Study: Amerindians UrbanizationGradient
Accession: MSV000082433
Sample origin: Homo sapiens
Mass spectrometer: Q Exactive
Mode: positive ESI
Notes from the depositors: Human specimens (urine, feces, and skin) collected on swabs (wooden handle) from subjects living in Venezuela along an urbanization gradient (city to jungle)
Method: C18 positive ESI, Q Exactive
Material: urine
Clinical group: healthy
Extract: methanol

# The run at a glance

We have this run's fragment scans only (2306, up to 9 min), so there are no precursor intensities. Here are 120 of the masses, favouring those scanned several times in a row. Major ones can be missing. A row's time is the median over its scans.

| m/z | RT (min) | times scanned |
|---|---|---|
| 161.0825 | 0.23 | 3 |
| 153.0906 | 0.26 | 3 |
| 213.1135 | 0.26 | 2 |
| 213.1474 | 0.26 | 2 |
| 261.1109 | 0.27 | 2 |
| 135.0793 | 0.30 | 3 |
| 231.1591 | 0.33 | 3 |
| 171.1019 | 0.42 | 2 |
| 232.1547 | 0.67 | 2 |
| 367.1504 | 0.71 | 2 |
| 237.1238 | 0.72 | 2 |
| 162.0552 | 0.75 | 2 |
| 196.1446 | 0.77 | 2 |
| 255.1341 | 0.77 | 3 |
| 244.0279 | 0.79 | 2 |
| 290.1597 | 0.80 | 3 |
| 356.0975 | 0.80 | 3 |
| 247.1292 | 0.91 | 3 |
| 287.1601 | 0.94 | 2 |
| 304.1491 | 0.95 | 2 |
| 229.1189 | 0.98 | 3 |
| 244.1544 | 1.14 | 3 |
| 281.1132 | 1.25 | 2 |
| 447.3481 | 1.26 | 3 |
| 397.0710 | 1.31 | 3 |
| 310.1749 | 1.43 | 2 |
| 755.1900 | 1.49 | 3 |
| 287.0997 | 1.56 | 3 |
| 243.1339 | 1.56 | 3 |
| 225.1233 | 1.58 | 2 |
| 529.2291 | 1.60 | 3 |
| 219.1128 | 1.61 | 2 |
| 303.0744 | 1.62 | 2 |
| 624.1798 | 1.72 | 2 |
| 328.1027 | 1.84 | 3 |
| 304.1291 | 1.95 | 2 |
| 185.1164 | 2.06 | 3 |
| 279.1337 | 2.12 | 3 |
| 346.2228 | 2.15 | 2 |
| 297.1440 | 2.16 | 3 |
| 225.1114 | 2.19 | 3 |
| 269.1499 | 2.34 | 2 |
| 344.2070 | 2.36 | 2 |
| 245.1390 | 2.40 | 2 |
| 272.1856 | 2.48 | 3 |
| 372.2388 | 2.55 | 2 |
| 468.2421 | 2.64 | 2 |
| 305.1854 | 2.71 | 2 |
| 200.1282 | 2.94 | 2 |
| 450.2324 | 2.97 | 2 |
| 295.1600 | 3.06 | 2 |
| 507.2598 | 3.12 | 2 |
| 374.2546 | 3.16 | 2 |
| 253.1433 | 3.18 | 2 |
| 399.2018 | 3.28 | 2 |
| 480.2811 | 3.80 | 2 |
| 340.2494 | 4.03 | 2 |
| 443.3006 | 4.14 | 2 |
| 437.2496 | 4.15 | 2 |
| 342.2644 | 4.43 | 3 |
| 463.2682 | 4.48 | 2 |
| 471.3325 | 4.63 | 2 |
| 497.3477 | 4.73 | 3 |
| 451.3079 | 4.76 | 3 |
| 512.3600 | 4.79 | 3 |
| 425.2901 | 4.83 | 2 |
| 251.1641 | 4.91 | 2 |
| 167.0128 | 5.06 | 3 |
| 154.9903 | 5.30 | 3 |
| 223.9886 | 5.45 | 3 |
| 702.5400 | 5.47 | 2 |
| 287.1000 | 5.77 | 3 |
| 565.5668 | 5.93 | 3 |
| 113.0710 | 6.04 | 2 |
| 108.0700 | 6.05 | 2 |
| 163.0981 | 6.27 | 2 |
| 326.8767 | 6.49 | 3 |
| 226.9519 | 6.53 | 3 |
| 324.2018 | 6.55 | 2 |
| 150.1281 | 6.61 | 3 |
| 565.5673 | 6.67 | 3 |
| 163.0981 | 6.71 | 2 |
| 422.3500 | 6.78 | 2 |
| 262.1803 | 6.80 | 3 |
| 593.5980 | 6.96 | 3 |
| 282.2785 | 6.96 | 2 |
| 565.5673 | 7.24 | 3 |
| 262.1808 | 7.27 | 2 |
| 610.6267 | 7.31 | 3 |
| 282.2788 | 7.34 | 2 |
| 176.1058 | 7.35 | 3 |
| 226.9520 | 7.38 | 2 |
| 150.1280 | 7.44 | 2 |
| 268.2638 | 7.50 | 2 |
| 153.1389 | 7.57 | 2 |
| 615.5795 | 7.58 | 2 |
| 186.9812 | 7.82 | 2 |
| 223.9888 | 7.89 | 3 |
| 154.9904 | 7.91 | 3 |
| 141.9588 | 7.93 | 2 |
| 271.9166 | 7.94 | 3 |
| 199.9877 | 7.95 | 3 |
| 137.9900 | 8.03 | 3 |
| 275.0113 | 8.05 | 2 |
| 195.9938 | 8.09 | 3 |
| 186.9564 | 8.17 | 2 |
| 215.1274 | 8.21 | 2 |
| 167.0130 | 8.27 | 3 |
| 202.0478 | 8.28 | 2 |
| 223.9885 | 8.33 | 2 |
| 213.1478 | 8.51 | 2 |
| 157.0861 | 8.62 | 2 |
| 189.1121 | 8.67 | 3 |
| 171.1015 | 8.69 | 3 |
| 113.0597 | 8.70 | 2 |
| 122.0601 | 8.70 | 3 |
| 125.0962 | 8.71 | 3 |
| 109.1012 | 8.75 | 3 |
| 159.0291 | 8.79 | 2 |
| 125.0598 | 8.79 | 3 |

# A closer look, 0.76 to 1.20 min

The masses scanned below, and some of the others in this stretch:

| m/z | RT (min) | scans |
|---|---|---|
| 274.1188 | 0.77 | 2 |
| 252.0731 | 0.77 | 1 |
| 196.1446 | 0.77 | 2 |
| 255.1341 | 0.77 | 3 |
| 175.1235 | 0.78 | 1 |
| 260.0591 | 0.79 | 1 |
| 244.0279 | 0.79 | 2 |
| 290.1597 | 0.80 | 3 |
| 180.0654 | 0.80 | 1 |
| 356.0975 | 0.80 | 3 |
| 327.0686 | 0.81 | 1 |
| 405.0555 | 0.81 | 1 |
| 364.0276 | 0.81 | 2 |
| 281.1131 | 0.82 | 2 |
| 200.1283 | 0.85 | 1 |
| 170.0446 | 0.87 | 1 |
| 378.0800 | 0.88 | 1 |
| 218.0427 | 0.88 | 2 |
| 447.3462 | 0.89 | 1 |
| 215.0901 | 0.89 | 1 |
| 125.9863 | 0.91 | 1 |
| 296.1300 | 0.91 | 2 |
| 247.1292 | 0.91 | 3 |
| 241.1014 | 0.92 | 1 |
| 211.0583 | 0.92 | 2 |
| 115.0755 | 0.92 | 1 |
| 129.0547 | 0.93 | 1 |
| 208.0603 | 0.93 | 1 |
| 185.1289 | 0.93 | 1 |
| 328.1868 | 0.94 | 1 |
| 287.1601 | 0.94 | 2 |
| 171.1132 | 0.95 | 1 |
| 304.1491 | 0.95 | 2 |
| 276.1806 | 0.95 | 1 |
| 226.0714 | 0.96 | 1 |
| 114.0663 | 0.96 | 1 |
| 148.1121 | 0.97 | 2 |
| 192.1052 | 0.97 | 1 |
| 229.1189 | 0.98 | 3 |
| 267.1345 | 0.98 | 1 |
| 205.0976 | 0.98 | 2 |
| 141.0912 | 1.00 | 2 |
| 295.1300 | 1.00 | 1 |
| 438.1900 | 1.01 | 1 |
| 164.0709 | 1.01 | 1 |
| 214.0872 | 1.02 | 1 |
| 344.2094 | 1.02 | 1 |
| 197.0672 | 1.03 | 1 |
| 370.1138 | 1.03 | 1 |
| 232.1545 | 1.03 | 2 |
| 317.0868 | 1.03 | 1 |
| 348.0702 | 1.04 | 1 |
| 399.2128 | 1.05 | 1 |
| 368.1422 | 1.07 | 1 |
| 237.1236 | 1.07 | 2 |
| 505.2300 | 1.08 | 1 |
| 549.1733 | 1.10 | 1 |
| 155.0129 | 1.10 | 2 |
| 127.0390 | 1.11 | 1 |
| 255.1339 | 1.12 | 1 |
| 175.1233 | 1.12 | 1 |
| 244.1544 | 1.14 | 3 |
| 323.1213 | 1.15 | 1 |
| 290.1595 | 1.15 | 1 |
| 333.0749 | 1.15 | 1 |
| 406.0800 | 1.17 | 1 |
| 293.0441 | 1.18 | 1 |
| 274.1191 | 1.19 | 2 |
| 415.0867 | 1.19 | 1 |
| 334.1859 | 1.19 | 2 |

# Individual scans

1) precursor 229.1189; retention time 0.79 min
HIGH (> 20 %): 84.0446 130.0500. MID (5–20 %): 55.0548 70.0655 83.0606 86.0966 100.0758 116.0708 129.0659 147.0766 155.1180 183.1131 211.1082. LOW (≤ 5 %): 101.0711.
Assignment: Ion C10H17N2O4+, likely [M+H]+ of C10H16N2O4; structure open. Class: Carboxylic acids and derivatives. A better scan would help confirm this.
Annotated peaks: m/z 211.1082 C10H15N2O3+ (loss of H2O); m/z 183.1131 C9H15N2O2+ (loss of CH2O2); m/z 155.1180 C8H15N2O+ (loss of C2H2O3); m/z 147.0766 C5H11N2O3+ (loss of C5H6O); m/z 130.0500 C5H8NO3+ (loss of C5H9NO); m/z 129.0659 C5H9N2O2+ (loss of C5H8O2); m/z 116.0708 C5H10NO2+ (loss of C5H7NO2); m/z 101.0711 C4H9N2O+ (loss of C6H8O3); m/z 100.0758 C5H10NO+ (loss of C5H7NO3); m/z 86.0966 C5H12N+ (loss of C5H5NO4); m/z 84.0446 C4H6NO+ (loss of C6H11NO3); m/z 83.0606 C4H7N2+ (loss of C6H10O4); m/z 70.0655 C4H8N+ (loss of C6H9NO4); m/z 55.0548 C4H7+ (loss of C6H10N2O4)

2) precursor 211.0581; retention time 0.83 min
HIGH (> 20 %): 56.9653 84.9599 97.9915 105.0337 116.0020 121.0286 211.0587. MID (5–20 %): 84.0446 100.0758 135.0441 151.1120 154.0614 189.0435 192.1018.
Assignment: Best ion formula, uncertain: C8H12NaO5+. A better scan would help confirm this. Much of the strong signal is not assigned to this ion.

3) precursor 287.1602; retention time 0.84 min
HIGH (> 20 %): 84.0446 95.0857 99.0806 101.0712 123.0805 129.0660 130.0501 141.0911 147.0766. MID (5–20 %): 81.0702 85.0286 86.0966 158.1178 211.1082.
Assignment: Ion C13H23N2O5+, likely [M+H]+ of C13H22N2O5; structure open. Class: Carboxylic acids and derivatives.
Annotated peaks: m/z 211.1082 C10H15N2O3+ (loss of C3H8O2); m/z 158.1178 C8H16NO2+ (loss of C5H7NO3); m/z 147.0766 C5H11N2O3+ (loss of C8H12O2); m/z 141.0911 C8H13O2+ (loss of C5H10N2O3); m/z 130.0501 C5H8NO3+ (loss of C8H15NO2); m/z 129.0660 C5H9N2O2+ (loss of C8H14O3); m/z 123.0805 C8H11O+ (loss of C5H12N2O4); m/z 101.0712 C4H9N2O+ (loss of C9H14O4); m/z 99.0806 C6H11O+ (loss of C7H12N2O4); m/z 95.0857 C7H11+ (loss of C6H12N2O5); m/z 86.0966 C5H12N+; m/z 85.0286 C4H5O2+; m/z 84.0446 C4H6NO+; m/z 81.0702 C6H9+

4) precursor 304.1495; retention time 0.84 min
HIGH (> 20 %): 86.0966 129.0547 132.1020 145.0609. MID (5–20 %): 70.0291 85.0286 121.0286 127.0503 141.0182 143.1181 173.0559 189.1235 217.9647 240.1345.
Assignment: Ion C12H22N3O6+, likely [M+H]+ of C12H21N3O6; structure open. A better scan would help confirm this.
Annotated peaks: m/z 240.1345 C11H18N3O3+ (loss of CH2O2 + H2O); m/z 189.1235 C8H17N2O3+ (loss of C4H5NO3); m/z 173.0559 C6H9N2O4+ (loss of C6H13NO2); m/z 145.0609 C5H9N2O3+ (loss of C7H13NO3); m/z 143.1181 C7H15N2O+ (loss of C5H7NO5); m/z 141.0182 C6H5O4+ (loss of C6H17N3O2); m/z 132.1020 C6H14NO2+ (loss of C6H8N2O4); m/z 129.0547 C6H9O3+ (loss of C6H13N3O3); m/z 127.0503 C5H7N2O2+ (loss of C7H15NO4); m/z 121.0286 C7H5O2+; m/z 86.0966 C5H12N+; m/z 85.0286 C4H5O2+; m/z 70.0291 C3H4NO+

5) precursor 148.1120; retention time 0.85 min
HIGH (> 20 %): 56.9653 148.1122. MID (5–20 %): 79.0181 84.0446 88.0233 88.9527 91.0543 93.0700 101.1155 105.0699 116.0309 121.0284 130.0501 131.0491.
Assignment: Best ion formula, uncertain: C10H14N+. May be an in-source fragment.

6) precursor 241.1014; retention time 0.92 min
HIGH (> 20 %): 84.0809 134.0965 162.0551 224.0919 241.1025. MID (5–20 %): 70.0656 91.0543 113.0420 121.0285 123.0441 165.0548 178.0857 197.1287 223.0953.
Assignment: Low-mass fragments fit 134.0965 C9H12N+, 91.0543 C7H7+, 84.0809 C5H10N+, 70.0656 C4H8N+. Often a marker: 91.0543 (benzyl or tropylium), 84.0809 (lysine or pipecolate immonium), 70.0656 (proline immonium); isomers are possible.

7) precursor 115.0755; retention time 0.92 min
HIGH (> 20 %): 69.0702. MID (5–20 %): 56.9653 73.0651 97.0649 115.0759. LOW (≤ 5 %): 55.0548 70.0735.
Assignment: Ion C6H11O2+, likely [M+H]+ of C6H10O2; structure open. Class: Lactones.
Structure candidates for C6H10O2 [M+H]+, most likely first: Caprolactone, O=C1CCCCCO1 27%; 5-Hexanolide, CC1CCCC(=O)O1 5%; Gamma-Caprolactone, CCC1CCC(=O)O1 4%; something else 64%
Annotated peaks: m/z 115.0759 precursor; m/z 97.0649 C6H9O+ (loss of H2O); m/z 73.0651 C4H9O+ (loss of C2H2O); m/z 69.0702 C5H9+ (loss of CH2O2)

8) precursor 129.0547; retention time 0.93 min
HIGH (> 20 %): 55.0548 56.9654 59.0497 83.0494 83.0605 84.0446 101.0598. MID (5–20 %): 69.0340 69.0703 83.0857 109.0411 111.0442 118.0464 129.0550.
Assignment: Ion C6H9O3+, likely [M+H]+ of C6H8O3; structure open. Class: Lactones.
Structure candidates for C6H8O3 [M+H]+, most likely first: Oxepane-2,7-dione, O=C1CCCCC(=O)O1 14%; something else 86%
Annotated peaks: m/z 129.0550 precursor; m/z 111.0442 C6H7O2+ (loss of H2O); m/z 101.0598 C5H9O2+ (loss of CO); m/z 83.0494 C5H7O+ (loss of CH2O2); m/z 69.0340 C4H5O+ (loss of C2H4O2); m/z 59.0497 C3H7O+ (loss of C3H2O2); m/z 55.0548 C4H7+ (loss of C2H2O3)

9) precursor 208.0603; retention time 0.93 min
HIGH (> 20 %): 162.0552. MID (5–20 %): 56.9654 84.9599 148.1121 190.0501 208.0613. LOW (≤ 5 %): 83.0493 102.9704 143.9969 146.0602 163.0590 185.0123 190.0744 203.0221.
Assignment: Ion C10H10NO4+, likely [M+H]+ of C10H9NO4; structure open.
Annotated peaks: m/z 208.0613 precursor; m/z 190.0501 C10H8NO3+ (loss of H2O); m/z 162.0552 C9H8NO2+ (loss of CH2O2)

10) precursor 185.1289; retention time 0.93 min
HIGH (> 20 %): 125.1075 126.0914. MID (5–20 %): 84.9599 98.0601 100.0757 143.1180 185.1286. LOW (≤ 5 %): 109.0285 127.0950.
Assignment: Ion C9H17N2O2+, likely [M+H]+ of C9H16N2O2; structure open.
Structure candidates for C9H16N2O2 [M+H]+, most likely first: N-[3-(2-oxopyrrolidin-1-yl)propyl]acetamide, CC(=O)NCCCN1CCCC1=O 26%; something else 74%
Annotated peaks: m/z 185.1286 precursor; m/z 143.1180 C7H15N2O+ (loss of C2H2O); m/z 126.0914 C7H12NO+ (loss of C2H5NO); m/z 125.1075 C7H13N2+ (loss of C2H4O2); m/z 100.0757 C5H10NO+ (loss of C4H7NO); m/z 98.0601 C5H8NO+ (loss of C4H9NO)

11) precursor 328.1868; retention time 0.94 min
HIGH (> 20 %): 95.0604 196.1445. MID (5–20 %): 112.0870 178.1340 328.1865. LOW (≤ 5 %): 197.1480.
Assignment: Ion C15H26N3O5+, likely [M+H]+ of C15H25N3O5; structure open.
Annotated peaks: m/z 328.1865 precursor; m/z 196.1445 C10H18N3O+ (loss of C5H8O4); m/z 178.1340 C10H16N3+ (loss of C5H10O5); m/z 112.0870 C5H10N3+; m/z 95.0604 C5H7N2+

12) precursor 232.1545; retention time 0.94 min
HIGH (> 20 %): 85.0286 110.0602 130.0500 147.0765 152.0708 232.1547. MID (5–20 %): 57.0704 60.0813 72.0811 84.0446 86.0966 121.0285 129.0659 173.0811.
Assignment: [M+H]+ of CAR 4:0, C11H21NO4 (rule-based lipid annotation).
Annotated peaks: m/z 232.1547 precursor; m/z 173.0811 C8H13O4+ (loss of C3H9N); m/z 152.0708 C8H10NO2+; m/z 130.0500 C5H8NO3+ (loss of C6H14O); m/z 121.0285 C7H5O2+; m/z 110.0602 C6H8NO+; m/z 86.0966 C5H12N+ (loss of C6H10O4); m/z 85.0286 C4H5O2+ (loss of C7H17NO2); m/z 84.0446 C4H6NO+ (loss of C7H16O3); m/z 72.0811 C4H10N+ (loss of C7H12O4); m/z 60.0813 C3H10N+ (loss of C8H12O4); m/z 57.0704 C4H9+ (loss of C7H13NO4)

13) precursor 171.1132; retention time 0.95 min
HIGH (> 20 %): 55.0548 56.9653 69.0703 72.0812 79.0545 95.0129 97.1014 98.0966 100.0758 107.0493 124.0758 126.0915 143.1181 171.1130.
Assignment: Ion C8H15N2O2+, likely [M+H]+ of C8H14N2O2; structure open.
Structure candidates for C8H14N2O2 [M+H]+, most likely first: 2-methyl-5-propan-2-yl-2,5-dihydropyrazine-3,6-diol, CC1N=C(O)C(C(C)C)N=C1O 38%; something else 62%
Annotated peaks: m/z 171.1130 precursor; m/z 143.1181 C7H15N2O+ (loss of CO); m/z 126.0915 C7H12NO+ (loss of CH3NO); m/z 124.0758 C7H10NO+ (loss of CH5NO); m/z 107.0493 C7H7O+; m/z 100.0758 C5H10NO+ (loss of C3H5NO); m/z 98.0966 C6H12N+ (loss of C2H3NO2); m/z 97.1014 C7H13+ (loss of CH2N2O2); m/z 79.0545 C6H7+ (loss of C2H8N2O2); m/z 72.0812 C4H10N+ (loss of C4H5NO2); m/z 69.0703 C5H9+ (loss of C3H6N2O2); m/z 55.0548 C4H7+ (loss of C4H8N2O2)

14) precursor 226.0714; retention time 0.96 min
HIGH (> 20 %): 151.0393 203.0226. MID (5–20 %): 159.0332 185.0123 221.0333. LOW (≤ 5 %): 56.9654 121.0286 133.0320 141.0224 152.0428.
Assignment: The ion is C10H12NO5+. A better scan would help confirm this.
Annotated peaks: m/z 151.0393 C8H7O3+ (loss of C2H5NO2)

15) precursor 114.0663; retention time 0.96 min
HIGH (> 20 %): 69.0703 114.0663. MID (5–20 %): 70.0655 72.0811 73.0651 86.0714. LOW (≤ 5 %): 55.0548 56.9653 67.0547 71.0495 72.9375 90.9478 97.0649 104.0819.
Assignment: Best ion formula, uncertain: C4H8N3O+. This spectrum alone may not be enough to confirm it.

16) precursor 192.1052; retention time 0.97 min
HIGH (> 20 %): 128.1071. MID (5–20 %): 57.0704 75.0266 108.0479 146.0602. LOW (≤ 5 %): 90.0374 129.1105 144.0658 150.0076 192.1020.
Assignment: Ion C8H18NO2S+, likely [M+H]+ of C8H17NO2S; structure open.
Annotated peaks: m/z 128.1071 C7H14NO+ (loss of CH4OS); m/z 108.0479 C3H10NOS+ (loss of C5H8O); m/z 75.0266 C3H7S+ (loss of C5H11NO2); m/z 57.0704 C4H9+ (loss of C4H9NO2S)

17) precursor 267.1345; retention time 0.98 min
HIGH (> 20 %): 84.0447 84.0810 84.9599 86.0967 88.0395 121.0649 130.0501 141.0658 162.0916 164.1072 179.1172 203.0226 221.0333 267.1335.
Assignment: Ion C13H19N2O4+, likely [M+H]+ of C13H18N2O4; structure open. Class: Carboxylic acids and derivatives.
Annotated peaks: m/z 267.1335 precursor; m/z 179.1172 C10H15N2O+ (loss of C3H4O3); m/z 164.1072 C10H14NO+ (loss of C3H5NO3); m/z 162.0916 C10H12NO+ (loss of C3H7NO3); m/z 141.0658 C6H9N2O2+ (loss of C7H10O2); m/z 130.0501 C5H8NO3+ (loss of C8H11NO); m/z 121.0649 C8H9O+ (loss of C5H10N2O3); m/z 88.0395 C3H6NO2+ (loss of C10H13NO2); m/z 86.0967 C5H12N+ (loss of C8H7NO4); m/z 84.0810 C5H10N+ (loss of C8H9NO4); m/z 84.0447 C4H6NO+ (loss of C9H13NO3)

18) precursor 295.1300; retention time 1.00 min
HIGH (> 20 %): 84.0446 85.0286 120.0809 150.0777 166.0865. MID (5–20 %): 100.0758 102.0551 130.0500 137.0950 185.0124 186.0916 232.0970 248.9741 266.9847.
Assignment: [M+H]+ of C14H18N2O5, probably Glutamylphenylalanine, NC(CCC(=O)NC(Cc1ccccc1)C(=O)O)C(=O)O. Class: Carboxylic acids and derivatives.
Structure candidates for C14H18N2O5 [M+H]+, most likely first: Glutamylphenylalanine, NC(CCC(=O)NC(Cc1ccccc1)C(=O)O)C(=O)O 71%; something else 29%
Annotated peaks: m/z 232.0970 C13H14NO3+ (loss of CH5NO2); m/z 186.0916 C12H12NO+ (loss of C2H7NO4); m/z 166.0865 C9H12NO2+ (*NC(Cc1ccccc1)C(=O)O); m/z 130.0500 C5H8NO3+ (*C(=O)CCC(N)C(=O)O); m/z 120.0809 C8H10N+ phenylalanine immonium; m/z 102.0551 C4H8NO2+ (*CCC(N)C(=O)O); m/z 100.0758 C5H10NO+ (loss of C9H9NO4); m/z 85.0286 C4H5O2+; m/z 84.0446 C4H6NO+

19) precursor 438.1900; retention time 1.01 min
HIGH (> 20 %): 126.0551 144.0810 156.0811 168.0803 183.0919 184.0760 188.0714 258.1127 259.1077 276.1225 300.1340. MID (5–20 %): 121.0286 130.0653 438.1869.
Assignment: Low-mass fragments fit 156.0811 C11H10N+, 144.0810 C10H10N+, 130.0653 C9H8N+, 126.0551 C6H8NO2+. Often a marker: 130.0653 (indole methylene); isomers are possible. Candidate ion formulas, none certain: C17H32N3O8S+, score 0.08.

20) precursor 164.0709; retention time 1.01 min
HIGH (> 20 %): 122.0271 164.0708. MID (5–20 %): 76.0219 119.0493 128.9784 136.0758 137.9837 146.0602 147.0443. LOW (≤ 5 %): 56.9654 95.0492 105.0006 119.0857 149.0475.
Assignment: The ion is C9H10NO2+.

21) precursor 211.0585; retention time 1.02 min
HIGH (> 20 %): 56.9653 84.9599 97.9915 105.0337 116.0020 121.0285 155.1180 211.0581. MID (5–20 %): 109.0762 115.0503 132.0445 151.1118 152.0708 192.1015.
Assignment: Best ion formula, uncertain: C8H12NaO5+. A better scan would help confirm this. Much of the strong signal is not assigned to this ion.

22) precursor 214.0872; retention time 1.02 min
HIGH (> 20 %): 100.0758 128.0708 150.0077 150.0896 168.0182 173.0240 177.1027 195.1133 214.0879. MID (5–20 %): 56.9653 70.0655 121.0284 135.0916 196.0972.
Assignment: Best ion formula, uncertain: C8H17NNaO2S+. This ion alone may not settle the call. Much of the strong signal is not assigned to this ion.

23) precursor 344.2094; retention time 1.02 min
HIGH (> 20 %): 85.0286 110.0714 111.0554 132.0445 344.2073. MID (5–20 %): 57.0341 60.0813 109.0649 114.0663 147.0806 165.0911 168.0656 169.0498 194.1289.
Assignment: Low-mass fragments fit 111.0554 C5H7N2O+, 85.0286 C4H5O2+, 60.0813 C3H10N+, 57.0341 C3H5O+. Often a marker: 85.0286 (the acylcarnitine marker); isomers are possible.

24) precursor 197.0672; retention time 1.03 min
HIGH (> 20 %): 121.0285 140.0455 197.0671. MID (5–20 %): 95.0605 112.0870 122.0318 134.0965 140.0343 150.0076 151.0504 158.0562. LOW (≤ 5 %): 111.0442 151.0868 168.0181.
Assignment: Ion C7H9N4O3+, likely [M+H]+ of C7H8N4O3; structure open.

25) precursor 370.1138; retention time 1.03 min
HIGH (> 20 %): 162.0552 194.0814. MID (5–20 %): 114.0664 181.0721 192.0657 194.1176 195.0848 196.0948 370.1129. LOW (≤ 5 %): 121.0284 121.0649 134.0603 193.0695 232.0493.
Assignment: Best ion formula, uncertain: C16H20NO9+.
Annotated peaks: m/z 370.1129 precursor; m/z 194.1176 C11H16NO2+ (loss of C5H4O7); m/z 194.0814 C10H12NO3+ (loss of C6H8O6); m/z 192.0657 C10H10NO3+ (loss of C6H10O6); m/z 162.0552 C9H8NO2+

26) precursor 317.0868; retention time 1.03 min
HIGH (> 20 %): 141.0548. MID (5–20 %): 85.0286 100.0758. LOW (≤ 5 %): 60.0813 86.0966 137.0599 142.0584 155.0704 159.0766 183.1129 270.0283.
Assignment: Ion C13H17O9+, likely [M+H]+ of C13H16O9; structure open. Class: Organooxygen compounds.
Annotated peaks: m/z 141.0548 C7H9O3+ (loss of C6H8O6); m/z 137.0599 C8H9O2+ (loss of C5H8O7); m/z 85.0286 C4H5O2+

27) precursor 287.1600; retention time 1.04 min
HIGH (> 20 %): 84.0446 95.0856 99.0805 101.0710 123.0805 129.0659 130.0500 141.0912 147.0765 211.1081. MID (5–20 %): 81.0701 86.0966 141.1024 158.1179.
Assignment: Ion C13H23N2O5+, likely [M+H]+ of C13H22N2O5; structure open. Class: Carboxylic acids and derivatives.
Annotated peaks: m/z 211.1081 C10H15N2O3+ (loss of C3H8O2); m/z 158.1179 C8H16NO2+ (loss of C5H7NO3); m/z 147.0765 C5H11N2O3+ (loss of C8H12O2); m/z 141.1024 C7H13N2O+ (loss of C6H10O4); m/z 141.0912 C8H13O2+ (loss of C5H10N2O3); m/z 130.0500 C5H8NO3+ (loss of C8H15NO2); m/z 129.0659 C5H9N2O2+ (loss of C8H14O3); m/z 123.0805 C8H11O+ (loss of C5H12N2O4); m/z 101.0710 C4H9N2O+ (loss of C9H14O4); m/z 99.0805 C6H11O+ (loss of C7H12N2O4); m/z 95.0856 C7H11+ (loss of C6H12N2O5); m/z 86.0966 C5H12N+; m/z 84.0446 C4H6NO+; m/z 81.0701 C6H9+

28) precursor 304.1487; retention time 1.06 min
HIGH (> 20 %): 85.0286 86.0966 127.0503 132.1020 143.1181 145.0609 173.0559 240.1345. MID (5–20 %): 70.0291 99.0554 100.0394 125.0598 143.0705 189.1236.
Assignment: Ion C12H22N3O6+, likely [M+H]+ of C12H21N3O6; structure open. Class: Polypeptides.
Structure candidates for C12H21N3O6 [M+H]+, most likely first: Asp-Gly-Leu, CC(C)CC(NC(=O)CNC(=O)C(N)CC(=O)O)C(=O)O 16%; Asp-Gly-Ile, CCC(C)C(NC(=O)CNC(=O)C(N)CC(=O)O)C(=O)O 9%; something else 75%
Annotated peaks: m/z 240.1345 C11H18N3O3+ (loss of CH2O2 + H2O); m/z 189.1236 C8H17N2O3+ (loss of C4H5NO3); m/z 173.0559 C6H9N2O4+ (loss of C6H13NO2); m/z 145.0609 C5H9N2O3+ (loss of C7H13NO3); m/z 143.1181 C7H15N2O+ (loss of C5H7NO5); m/z 143.0705 C7H11O3+ (loss of C5H11N3O3); m/z 132.1020 C6H14NO2+ (loss of C6H8N2O4); m/z 127.0503 C5H7N2O2+ (loss of C7H15NO4); m/z 125.0598 C7H9O2+ (loss of C5H13N3O4); m/z 100.0394 C4H6NO2+; m/z 99.0554 C4H7N2O+; m/z 86.0966 C5H12N+; m/z 85.0286 C4H5O2+; m/z 70.0291 C3H4NO+

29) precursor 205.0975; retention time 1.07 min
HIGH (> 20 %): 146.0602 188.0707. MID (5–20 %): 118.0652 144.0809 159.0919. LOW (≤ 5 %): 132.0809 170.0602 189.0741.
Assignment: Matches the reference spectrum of Tryptophan. Formula C11H12N2O2, ion [M+H]+, structure [nH]1cc(CC(N)C(=O)O)c2ccccc12. Alternative with the same formula: O=C(O)CNCc1c[nH]c2ccccc12. Compound class: Organoheterocyclic compounds / Indoles and derivatives.
Annotated peaks: m/z 188.0707 C11H10NO2+ (loss of NH3); m/z 170.0602 C11H8NO+ (loss of H2O + NH3); m/z 159.0919 C10H11N2+ (loss of CH2O2); m/z 146.0602 C9H8NO+ (loss of C2H5NO); m/z 144.0809 C10H10N+ (loss of CH3NO2); m/z 132.0809 C9H10N+ (loss of C2H3NO2); m/z 118.0652 C8H8N+ (loss of C3H5NO2)

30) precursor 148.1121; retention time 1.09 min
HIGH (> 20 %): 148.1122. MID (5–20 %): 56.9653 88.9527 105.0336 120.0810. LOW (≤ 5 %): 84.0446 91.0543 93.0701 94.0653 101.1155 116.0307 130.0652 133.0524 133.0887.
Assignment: Best ion formula, uncertain: C10H14N+.

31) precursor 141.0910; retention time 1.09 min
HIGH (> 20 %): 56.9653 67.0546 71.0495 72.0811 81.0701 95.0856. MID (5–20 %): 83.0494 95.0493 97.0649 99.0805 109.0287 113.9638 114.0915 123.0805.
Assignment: The ion is C8H13O2+.
Annotated peaks: m/z 123.0805 C8H11O+ (loss of H2O); m/z 99.0805 C6H11O+ (loss of C2H2O); m/z 97.0649 C6H9O+ (loss of C2H4O); m/z 95.0856 C7H11+ (loss of CH2O2); m/z 95.0493 C6H7O+ (loss of C2H6O); m/z 83.0494 C5H7O+ (loss of C3H6O); m/z 81.0701 C6H9+ (loss of C2H4O2); m/z 71.0495 C4H7O+ (loss of C4H6O); m/z 67.0546 C5H7+ (loss of C3H6O2)

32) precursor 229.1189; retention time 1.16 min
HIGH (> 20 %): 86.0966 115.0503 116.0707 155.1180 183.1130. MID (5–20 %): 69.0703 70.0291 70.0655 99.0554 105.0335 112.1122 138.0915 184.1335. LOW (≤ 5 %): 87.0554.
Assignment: Ion C10H17N2O4+, likely [M+H]+ of C10H16N2O4; structure open. Class: Carboxylic acids and derivatives.
Annotated peaks: m/z 183.1130 C9H15N2O2+ (loss of CH2O2); m/z 155.1180 C8H15N2O+ (loss of C2H2O3); m/z 138.0915 C8H12NO+ (loss of C2H5NO3); m/z 116.0707 C5H10NO2+ (loss of C5H7NO2); m/z 115.0503 C4H7N2O2+ (loss of C6H10O2); m/z 112.1122 C7H14N+ (loss of C3H3NO4); m/z 105.0335 C7H5O+; m/z 99.0554 C4H7N2O+ (loss of C6H10O3); m/z 87.0554 C3H7N2O+ (loss of C7H10O3); m/z 86.0966 C5H12N+ (loss of C5H5NO4); m/z 70.0655 C4H8N+ (loss of C6H9NO4); m/z 70.0291 C3H4NO+ (loss of C7H13NO3); m/z 69.0703 C5H9+ (loss of C5H8N2O4)

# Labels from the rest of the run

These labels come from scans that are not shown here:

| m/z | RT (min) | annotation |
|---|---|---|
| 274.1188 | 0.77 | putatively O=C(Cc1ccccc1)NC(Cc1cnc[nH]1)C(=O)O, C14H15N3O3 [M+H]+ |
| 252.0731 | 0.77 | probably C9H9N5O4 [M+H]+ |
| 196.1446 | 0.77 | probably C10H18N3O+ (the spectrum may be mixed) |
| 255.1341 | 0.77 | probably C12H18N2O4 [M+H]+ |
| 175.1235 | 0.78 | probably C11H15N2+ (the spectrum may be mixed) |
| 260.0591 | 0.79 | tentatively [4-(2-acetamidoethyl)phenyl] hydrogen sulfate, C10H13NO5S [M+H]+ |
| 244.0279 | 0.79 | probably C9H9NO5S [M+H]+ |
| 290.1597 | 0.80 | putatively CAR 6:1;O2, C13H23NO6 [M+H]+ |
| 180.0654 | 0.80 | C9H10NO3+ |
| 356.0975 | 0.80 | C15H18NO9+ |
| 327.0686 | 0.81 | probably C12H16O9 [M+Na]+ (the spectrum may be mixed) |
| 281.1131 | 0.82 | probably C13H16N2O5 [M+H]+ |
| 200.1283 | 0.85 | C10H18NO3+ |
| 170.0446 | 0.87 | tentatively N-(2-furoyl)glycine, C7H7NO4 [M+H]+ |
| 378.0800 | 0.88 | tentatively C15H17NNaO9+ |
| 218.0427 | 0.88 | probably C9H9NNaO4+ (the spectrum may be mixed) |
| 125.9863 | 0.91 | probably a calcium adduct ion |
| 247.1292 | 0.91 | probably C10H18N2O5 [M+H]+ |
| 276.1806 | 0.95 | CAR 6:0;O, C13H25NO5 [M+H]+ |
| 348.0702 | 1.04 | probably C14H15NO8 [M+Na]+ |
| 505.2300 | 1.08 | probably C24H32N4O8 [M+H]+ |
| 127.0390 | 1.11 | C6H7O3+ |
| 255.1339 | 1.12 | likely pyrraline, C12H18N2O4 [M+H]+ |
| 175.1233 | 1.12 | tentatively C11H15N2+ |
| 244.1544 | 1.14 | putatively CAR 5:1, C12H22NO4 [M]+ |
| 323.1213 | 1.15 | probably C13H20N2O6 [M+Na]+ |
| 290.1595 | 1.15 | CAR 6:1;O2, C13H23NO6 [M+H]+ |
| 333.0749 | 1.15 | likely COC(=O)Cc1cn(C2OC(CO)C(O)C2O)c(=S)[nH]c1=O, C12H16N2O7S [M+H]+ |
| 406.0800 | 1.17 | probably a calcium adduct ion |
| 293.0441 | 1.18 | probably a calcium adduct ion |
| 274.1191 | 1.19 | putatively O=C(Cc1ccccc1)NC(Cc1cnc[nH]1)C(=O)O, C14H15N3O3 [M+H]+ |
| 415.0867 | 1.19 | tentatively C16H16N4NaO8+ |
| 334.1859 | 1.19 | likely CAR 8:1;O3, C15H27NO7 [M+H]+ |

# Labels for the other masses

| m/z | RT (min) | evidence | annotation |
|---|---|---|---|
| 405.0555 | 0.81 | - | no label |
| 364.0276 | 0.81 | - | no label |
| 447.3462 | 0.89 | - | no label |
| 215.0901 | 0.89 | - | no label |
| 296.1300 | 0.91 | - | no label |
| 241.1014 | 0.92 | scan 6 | no label |
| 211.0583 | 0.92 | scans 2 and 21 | tentatively C8H12NaO5+ (the spectrum may be mixed) |
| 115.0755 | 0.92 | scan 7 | probably C6H10O2 [M+H]+ |
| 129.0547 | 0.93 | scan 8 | probably C6H8O3 [M+H]+ |
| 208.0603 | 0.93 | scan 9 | probably C10H9NO4 [M+H]+ |
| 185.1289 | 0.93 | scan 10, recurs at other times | probably C9H16N2O2 [M+H]+ (perhaps background, or a peak's tail) |
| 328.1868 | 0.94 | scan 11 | probably C15H25N3O5 [M+H]+ |
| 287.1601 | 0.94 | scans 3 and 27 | probably C13H22N2O5 [M+H]+ |
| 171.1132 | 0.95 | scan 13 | probably C8H14N2O2 [M+H]+ |
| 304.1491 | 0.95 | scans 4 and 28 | probably C12H21N3O6 [M+H]+ |
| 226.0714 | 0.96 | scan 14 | probably C10H12NO5+ |
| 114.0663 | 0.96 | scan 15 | tentatively C4H8N3O+ |
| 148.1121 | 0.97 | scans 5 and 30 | tentatively C10H14N+ |
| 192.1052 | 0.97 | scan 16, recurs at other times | probably C8H17NO2S [M+H]+ (perhaps background, or a peak's tail) |
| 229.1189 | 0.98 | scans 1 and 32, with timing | probably [M+H-H2O]+ of the molecule that gives 247.1292 (C10H18N2O5) |
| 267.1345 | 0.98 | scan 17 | probably C13H18N2O4 [M+H]+ |
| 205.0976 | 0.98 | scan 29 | putatively Tryptophan or an isomer, C11H12N2O2 [M+H]+ |
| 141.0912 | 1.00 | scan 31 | C8H13O2+ |
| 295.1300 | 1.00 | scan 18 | likely Glutamylphenylalanine, C14H18N2O5 [M+H]+ |
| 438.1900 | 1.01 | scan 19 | no label |
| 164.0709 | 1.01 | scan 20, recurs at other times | probably C9H10NO2+ (perhaps background, or a peak's tail) |
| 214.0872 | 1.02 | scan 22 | tentatively C8H17NNaO2S+ (the spectrum may be mixed) |
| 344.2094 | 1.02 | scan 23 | no label |
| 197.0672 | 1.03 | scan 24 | probably C7H8N4O3 [M+H]+ |
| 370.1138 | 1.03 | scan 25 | tentatively C16H20NO9+ |
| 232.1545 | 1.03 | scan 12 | CAR 4:0, C11H21NO4 [M+H]+ |
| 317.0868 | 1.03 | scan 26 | probably C13H16O9 [M+H]+ |
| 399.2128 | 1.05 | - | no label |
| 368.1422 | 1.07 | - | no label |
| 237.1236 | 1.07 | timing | probably [M+H-H2O]+ of the molecule that gives 255.1339 (likely pyrraline) |
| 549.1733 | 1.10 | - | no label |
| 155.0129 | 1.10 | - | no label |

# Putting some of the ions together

- At 0.91 min, 2 masses probably come from one molecule, C10H18N2O5: 247.1292 [M+H]+ and 229.1189 [M+H-H2O]+.
- At 1.12 min, 2 masses probably come from one molecule, likely pyrraline (C12H18N2O4): 255.1339 [M+H]+ and 237.1236 [M+H-H2O]+.